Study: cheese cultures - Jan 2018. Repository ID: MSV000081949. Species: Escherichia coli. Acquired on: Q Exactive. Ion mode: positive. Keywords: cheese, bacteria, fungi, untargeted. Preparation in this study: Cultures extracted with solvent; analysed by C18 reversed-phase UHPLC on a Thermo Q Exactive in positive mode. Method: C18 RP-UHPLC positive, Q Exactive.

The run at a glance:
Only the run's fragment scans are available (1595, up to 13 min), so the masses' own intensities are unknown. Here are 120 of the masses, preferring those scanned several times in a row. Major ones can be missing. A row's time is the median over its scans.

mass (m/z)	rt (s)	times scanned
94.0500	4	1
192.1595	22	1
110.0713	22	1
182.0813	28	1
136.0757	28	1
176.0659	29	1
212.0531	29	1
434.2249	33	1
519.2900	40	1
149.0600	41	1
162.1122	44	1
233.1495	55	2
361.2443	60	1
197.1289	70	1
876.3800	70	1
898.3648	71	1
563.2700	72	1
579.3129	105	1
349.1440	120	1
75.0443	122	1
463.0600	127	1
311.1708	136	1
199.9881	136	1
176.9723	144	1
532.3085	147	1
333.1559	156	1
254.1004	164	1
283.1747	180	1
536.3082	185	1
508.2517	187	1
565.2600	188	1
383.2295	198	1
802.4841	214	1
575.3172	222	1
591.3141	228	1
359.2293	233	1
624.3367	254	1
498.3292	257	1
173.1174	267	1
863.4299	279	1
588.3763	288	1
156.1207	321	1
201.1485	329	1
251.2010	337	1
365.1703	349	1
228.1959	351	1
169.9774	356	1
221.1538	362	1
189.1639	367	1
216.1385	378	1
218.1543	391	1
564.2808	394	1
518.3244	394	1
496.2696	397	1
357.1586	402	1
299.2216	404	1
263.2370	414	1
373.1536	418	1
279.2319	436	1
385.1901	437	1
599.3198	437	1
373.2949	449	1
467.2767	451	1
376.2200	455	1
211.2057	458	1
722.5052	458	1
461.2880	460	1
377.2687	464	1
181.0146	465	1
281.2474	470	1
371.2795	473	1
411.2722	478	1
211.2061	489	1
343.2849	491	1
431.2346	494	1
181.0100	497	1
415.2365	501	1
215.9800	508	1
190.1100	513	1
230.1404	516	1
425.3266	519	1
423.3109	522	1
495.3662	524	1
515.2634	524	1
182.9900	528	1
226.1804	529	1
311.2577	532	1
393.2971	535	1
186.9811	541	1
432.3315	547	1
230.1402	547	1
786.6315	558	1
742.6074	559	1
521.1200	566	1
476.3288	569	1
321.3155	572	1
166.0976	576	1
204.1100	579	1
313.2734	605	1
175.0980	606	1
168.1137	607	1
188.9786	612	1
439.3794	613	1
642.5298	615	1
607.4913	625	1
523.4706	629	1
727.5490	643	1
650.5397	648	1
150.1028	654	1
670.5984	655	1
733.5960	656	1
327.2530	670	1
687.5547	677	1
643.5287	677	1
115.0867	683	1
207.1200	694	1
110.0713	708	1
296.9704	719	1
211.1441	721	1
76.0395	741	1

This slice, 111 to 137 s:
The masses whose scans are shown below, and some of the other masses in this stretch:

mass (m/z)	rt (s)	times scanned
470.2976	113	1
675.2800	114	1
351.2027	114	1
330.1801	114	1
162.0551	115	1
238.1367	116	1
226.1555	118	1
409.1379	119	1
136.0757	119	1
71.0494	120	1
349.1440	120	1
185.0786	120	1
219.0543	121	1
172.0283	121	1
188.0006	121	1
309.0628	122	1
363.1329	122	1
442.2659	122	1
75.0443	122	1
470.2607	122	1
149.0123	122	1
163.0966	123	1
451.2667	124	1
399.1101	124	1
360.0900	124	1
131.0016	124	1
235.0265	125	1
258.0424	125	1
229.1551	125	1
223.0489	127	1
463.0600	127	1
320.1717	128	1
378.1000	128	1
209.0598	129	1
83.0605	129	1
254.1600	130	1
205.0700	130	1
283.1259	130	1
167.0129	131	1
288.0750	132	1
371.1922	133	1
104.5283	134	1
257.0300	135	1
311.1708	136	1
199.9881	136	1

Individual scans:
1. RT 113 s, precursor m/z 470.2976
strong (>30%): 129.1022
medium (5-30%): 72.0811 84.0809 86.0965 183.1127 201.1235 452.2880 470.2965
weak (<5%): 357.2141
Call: Ion formula C22H40N5O6+; adduct and structure open.
Peaks:
- 72.0811 = C4H10N+
- 84.0809 = C5H10N+
- 86.0965 = C5H12N+
- 129.1022 = C6H13N2O+
- 183.1127 = C9H15N2O2+
- 201.1235 = C9H17N2O3+
- 357.2141 = C16H29N4O5+
- 452.2880 = C22H38N5O5+ (H2O lost)
- 470.2965 = C22H40N5O6+ (precursor)

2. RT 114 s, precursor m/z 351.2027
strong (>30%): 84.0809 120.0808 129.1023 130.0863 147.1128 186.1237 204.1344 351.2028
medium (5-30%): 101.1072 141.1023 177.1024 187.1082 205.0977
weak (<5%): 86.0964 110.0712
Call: [M+H]+ of C17H26N4O4; a weak lead is phenylalanylglycyllysine, NCCCCC(NC(=O)CNC(=O)C(N)Cc1ccccc1)C(=O)O or something close to it. Class: Polypeptides.
Peaks:
- 84.0809 = C5H10N+
- 86.0964 = C5H12N+
- 101.1072 = C5H13N2+
- 110.0712 = C5H8N3+
- 120.0808 = C8H10N+
- 129.1023 = C6H13N2O+
- 130.0863 = C6H12NO2+
- 141.1023 = C7H13N2O+
- 147.1128 = C6H15N2O2+
- 177.1024 = C10H13N2O+
- 186.1237 = C8H16N3O2+
- 187.1082 = C8H15N2O3+
- 204.1344 = C8H18N3O3+
- 205.0977 = C11H13N2O2+
- 351.2028 = C17H27N4O4+ (precursor)

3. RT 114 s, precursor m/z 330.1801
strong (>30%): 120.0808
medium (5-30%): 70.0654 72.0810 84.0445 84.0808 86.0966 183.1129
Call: Small ions: 120.0808 C8H10N+, 86.0966 C5H12N+, 84.0808 C5H10N+, 84.0445 C4H6NO+, 72.0810 C4H10N+, 70.0654 C4H8N+.

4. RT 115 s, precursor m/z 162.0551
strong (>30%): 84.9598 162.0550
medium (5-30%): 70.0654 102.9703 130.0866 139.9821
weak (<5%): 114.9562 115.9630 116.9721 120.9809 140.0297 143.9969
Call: Reads as metal adduct ion.

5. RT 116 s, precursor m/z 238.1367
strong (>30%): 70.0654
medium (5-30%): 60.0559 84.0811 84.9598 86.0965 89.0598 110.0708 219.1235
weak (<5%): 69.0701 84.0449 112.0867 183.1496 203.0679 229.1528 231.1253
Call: Small ions: 110.0708 C5H8N3+, 86.0965 C5H12N+, 84.0811 C5H10N+, 70.0654 C4H8N+.

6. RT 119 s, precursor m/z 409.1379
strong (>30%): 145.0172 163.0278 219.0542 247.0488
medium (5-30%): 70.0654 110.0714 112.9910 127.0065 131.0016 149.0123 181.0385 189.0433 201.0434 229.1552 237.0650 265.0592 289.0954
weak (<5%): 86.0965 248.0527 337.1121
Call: Small ions: 110.0714 C5H8N3+, 70.0654 C4H8N+.

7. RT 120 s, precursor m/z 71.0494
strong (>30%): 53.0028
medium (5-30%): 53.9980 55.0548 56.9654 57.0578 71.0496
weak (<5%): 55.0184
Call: Ion formula C4H7O+; adduct and structure open. May be an in-source fragment. Much of the strong signal is not assigned to this ion.

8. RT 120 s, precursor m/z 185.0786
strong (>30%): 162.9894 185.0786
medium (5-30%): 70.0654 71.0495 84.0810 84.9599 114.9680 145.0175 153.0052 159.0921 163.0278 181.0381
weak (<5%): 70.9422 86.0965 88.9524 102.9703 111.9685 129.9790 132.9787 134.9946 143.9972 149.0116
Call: Small ions: 71.0495 C4H7O+.

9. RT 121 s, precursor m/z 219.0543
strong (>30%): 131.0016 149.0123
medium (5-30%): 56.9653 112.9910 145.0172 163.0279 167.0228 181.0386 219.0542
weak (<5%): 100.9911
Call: Reads as calcium adduct ion (CaC7H15O5+).

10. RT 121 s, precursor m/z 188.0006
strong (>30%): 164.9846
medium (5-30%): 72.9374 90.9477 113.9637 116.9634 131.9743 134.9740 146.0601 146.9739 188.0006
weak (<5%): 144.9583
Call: Reads as inorganic or metal-containing ion.

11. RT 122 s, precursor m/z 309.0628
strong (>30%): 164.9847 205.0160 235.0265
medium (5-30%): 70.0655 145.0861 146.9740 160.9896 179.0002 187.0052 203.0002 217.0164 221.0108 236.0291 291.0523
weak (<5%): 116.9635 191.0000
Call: Small ions: 145.0861 C7H13O3+, 70.0655 C4H8N+. Ranked ion formulas (unconfirmed): C13H14N2O5P+, score 0.31; C10H14N4NaO4S+, score 0.11.

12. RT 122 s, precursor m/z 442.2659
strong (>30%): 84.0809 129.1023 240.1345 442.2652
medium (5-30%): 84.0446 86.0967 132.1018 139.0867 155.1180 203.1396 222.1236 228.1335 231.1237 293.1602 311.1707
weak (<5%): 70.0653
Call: C20H36N5O6+; most likely C20H35N5O6 as [M+H]+. No structure assigned.
Peaks:
- 70.0653 = C4H8N+
- 84.0446 = C4H6NO+
- 84.0809 = C5H10N+
- 86.0967 = C5H12N+
- 129.1023 = C6H13N2O+
- 132.1018 = C6H14NO2+
- 139.0867 = C7H11N2O+
- 155.1180 = C8H15N2O+
- 203.1396 = C9H19N2O3+
- 222.1236 = C11H16N3O2+
- 228.1335 = C10H18N3O3+
- 240.1345 = C11H18N3O3+
- 293.1602 = C14H21N4O3+
- 311.1707 = C14H23N4O4+
- 442.2652 = C20H36N5O6+ (precursor)

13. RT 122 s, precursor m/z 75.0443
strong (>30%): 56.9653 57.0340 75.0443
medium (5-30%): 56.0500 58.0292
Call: C3H7O2+; most likely C3H6O2 as [M+H]+. No structure assigned.
Candidates, with the chance of each:
- propionate, CCC(=O)O as [M+H]+, p=30%
- Reuterin, O=CCCO as [M+H]+, p=13%
- Hydroxyacetone, CC(=O)CO as [M+H]+, p=11%
- Glycerol, OCC(O)CO as [M+H-H2O]+, p=5%
- something else, p=41%
Peaks:
- 57.0340 = C3H5O+ (H2O lost)
- 75.0443 = C3H7O2+ (precursor)

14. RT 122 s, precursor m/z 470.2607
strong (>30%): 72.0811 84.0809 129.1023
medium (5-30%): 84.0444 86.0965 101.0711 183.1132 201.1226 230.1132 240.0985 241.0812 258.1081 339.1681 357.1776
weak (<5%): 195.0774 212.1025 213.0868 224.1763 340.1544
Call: Small ions: 129.1023 C6H13N2O+, 101.0711 C4H9N2O+, 86.0965 C5H12N+, 84.0809 C5H10N+, 84.0444 C4H6NO+, 72.0811 C4H10N+. Ranked ion formulas (unconfirmed): C21H36N5O7+, score 0.12.

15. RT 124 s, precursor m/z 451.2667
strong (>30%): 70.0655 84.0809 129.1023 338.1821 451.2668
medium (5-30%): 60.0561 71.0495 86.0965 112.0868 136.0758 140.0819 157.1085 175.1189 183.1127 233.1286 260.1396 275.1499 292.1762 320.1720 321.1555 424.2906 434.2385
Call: C21H35N6O5+; most likely C21H34N6O5 as [M+H]+. No structure assigned. This scan alone may not settle the call.
Peaks:
- 70.0655 = C4H8N+
- 71.0495 = C4H7O+
- 84.0809 = C5H10N+
- 86.0965 = C5H12N+
- 112.0868 = C5H10N3+
- 129.1023 = C6H13N2O+
- 136.0758 = C8H10NO+
- 140.0819 = C6H10N3O+
- 157.1085 = C6H13N4O+
- 175.1189 = C6H15N4O2+
- 183.1127 = C9H15N2O2+
- 233.1286 = C13H17N2O2+
- 260.1396 = C14H18N3O2+
- 275.1499 = C14H19N4O2+
- 292.1762 = C14H22N5O2+
- 320.1720 = C15H22N5O3+
- 321.1555 = C15H21N4O4+
- 338.1821 = C15H24N5O4+
- 434.2385 = C21H32N5O5+ (NH3 lost)
- 451.2668 = C21H35N6O5+ (precursor)

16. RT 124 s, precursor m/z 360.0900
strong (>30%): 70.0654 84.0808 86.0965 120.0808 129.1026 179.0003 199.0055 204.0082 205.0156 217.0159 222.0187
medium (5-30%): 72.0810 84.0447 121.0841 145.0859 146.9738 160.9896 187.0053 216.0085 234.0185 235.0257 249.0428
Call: Small ions: 145.0859 C7H13O3+, 129.1026 C6H13N2O+, 120.0808 C8H10N+, 86.0965 C5H12N+, 84.0808 C5H10N+, 84.0447 C4H6NO+, 72.0810 C4H10N+, 70.0654 C4H8N+.

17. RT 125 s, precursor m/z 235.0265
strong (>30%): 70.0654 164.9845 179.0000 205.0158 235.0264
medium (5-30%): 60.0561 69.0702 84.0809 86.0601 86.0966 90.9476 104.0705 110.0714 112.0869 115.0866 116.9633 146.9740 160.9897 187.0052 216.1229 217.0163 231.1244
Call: Neutral losses: CH2O to 205.0158. Ranked ion formulas (unconfirmed): C11H8ClN2O2+, score 0.75; C10H8N2O3P+, score 0.10. If right, neutral C11H7ClN2O2, [M+H]+. If C11H8ClN2O2+: peaks explained: 217.0163 C11H6ClN2O+, 205.0158 C10H6ClN2O+, 179.0000 C8H4ClN2O+.

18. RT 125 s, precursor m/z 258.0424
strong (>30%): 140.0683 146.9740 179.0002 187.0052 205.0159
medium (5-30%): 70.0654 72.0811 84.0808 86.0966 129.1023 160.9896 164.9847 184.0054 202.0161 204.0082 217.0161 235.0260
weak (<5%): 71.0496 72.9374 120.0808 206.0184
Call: Small ions: 84.0808 C5H10N+, 72.0811 C4H10N+, 70.0654 C4H8N+.

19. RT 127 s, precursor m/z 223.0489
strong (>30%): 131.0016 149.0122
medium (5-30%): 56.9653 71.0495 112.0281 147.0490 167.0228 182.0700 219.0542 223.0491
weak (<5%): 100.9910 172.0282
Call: Reads as calcium adduct ion (CaC7H14NO3Na+).

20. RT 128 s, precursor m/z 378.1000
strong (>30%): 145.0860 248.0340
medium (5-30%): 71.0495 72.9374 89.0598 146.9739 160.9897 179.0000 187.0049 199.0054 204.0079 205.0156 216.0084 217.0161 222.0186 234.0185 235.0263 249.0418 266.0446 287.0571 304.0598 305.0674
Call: Small ions: 145.0860 C7H13O3+, 89.0598 C4H9O2+, 71.0495 C4H7O+.

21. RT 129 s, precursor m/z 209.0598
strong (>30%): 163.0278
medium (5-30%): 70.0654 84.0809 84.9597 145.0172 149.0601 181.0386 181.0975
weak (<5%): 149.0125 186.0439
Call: Small ions: 84.0809 C5H10N+, 70.0654 C4H8N+.

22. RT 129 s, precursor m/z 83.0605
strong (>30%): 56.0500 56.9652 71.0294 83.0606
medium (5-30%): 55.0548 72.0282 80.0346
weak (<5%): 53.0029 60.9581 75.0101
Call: Best ion formula, uncertain: C4H7N2+. The call may need more than this one scan. Much of the strong signal is not assigned to this ion.

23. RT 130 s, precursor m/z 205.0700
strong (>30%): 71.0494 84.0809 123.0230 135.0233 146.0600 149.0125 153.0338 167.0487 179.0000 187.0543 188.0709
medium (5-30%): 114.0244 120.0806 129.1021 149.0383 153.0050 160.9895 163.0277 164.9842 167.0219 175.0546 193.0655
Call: Small ions: 84.0809 C5H10N+, 71.0494 C4H7O+.

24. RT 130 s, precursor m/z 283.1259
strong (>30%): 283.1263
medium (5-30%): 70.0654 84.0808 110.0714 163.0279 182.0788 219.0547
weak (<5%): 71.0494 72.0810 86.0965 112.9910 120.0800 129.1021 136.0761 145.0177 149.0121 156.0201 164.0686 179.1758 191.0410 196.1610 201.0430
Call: Small ions: 86.0965 C5H12N+, 84.0808 C5H10N+, 72.0810 C4H10N+, 71.0494 C4H7O+, 70.0654 C4H8N+.

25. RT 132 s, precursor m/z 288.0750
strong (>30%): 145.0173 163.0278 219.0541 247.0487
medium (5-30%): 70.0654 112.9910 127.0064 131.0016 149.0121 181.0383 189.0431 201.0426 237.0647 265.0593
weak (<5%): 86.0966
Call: Reads as metal adduct ion.

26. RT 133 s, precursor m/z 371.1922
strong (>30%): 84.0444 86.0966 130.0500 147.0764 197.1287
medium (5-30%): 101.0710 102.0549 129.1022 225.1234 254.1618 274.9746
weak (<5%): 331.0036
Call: C16H27N4O6+; most likely C16H26N4O6 as [M+H]+. No structure assigned. Class: Carboxylic acids and derivatives.
Candidates for C16H26N4O6 [M+H]+, with the chance of each:
- CC(C)CC(NC(=O)C1CCC(=O)N1)C(=O)NC(CCC(N)=O)C(=O)O (in silico), p=7%
- CCC(C)C(NC(=O)C1CCC(=O)N1)C(=O)NC(CCC(N)=O)C(=O)O (in silico), p=5%
- something else, p=88%
Peaks:
- 84.0444 = C4H6NO+
- 86.0966 = C5H12N+
- 101.0710 = C4H9N2O+
- 102.0549 = C4H8NO2+
- 129.1022 = C6H13N2O+
- 130.0500 = C5H8NO3+
- 147.0764 = C5H11N2O3+
- 197.1287 = C10H17N2O2+
- 225.1234 = C11H17N2O3+

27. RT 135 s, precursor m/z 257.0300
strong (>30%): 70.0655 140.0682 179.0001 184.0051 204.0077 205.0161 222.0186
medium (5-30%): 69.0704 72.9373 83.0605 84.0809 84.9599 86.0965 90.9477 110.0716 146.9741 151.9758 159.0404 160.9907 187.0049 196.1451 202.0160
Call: Reads as iron adduct ion (FeC10H17O2S+).

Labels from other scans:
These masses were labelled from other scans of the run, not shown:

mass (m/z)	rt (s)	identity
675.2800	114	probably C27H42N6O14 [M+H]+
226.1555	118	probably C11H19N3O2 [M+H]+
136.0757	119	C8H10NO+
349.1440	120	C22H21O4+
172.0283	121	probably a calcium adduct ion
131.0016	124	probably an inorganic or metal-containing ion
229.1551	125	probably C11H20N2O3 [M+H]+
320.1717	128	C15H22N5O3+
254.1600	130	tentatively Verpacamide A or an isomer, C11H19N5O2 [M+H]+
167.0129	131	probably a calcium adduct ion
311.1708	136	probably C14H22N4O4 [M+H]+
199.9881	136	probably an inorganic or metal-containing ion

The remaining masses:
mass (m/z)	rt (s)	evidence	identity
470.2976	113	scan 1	C22H40N5O6+
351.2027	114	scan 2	tentatively phenylalanylglycyllysine or an isomer, C17H26N4O4 [M+H]+
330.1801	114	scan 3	no label
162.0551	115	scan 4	probably a metal adduct ion
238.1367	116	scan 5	no label
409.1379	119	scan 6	no label
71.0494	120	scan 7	probably C4H7O+ (the spectrum may be mixed)
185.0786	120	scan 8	no label
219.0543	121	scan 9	probably a calcium adduct ion
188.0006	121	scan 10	probably an inorganic or metal-containing ion
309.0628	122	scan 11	no label
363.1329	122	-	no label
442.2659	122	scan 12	probably C20H35N5O6 [M+H]+
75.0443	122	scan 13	probably C3H6O2 [M+H]+
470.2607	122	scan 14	no label
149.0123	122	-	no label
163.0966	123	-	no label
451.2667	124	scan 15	probably C21H34N6O5 [M+H]+
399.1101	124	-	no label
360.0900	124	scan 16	no label
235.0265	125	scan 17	no label
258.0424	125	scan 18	no label
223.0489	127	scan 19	probably a calcium adduct ion
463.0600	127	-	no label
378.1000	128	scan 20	no label
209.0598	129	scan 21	no label
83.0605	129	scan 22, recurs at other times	tentatively C4H7N2+ (the spectrum may be mixed) (perhaps background, or a peak's tail)
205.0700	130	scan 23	no label
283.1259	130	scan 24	no label
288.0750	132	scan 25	probably a metal adduct ion
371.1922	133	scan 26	probably C16H26N4O6 [M+H]+
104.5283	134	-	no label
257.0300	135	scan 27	probably an iron adduct ion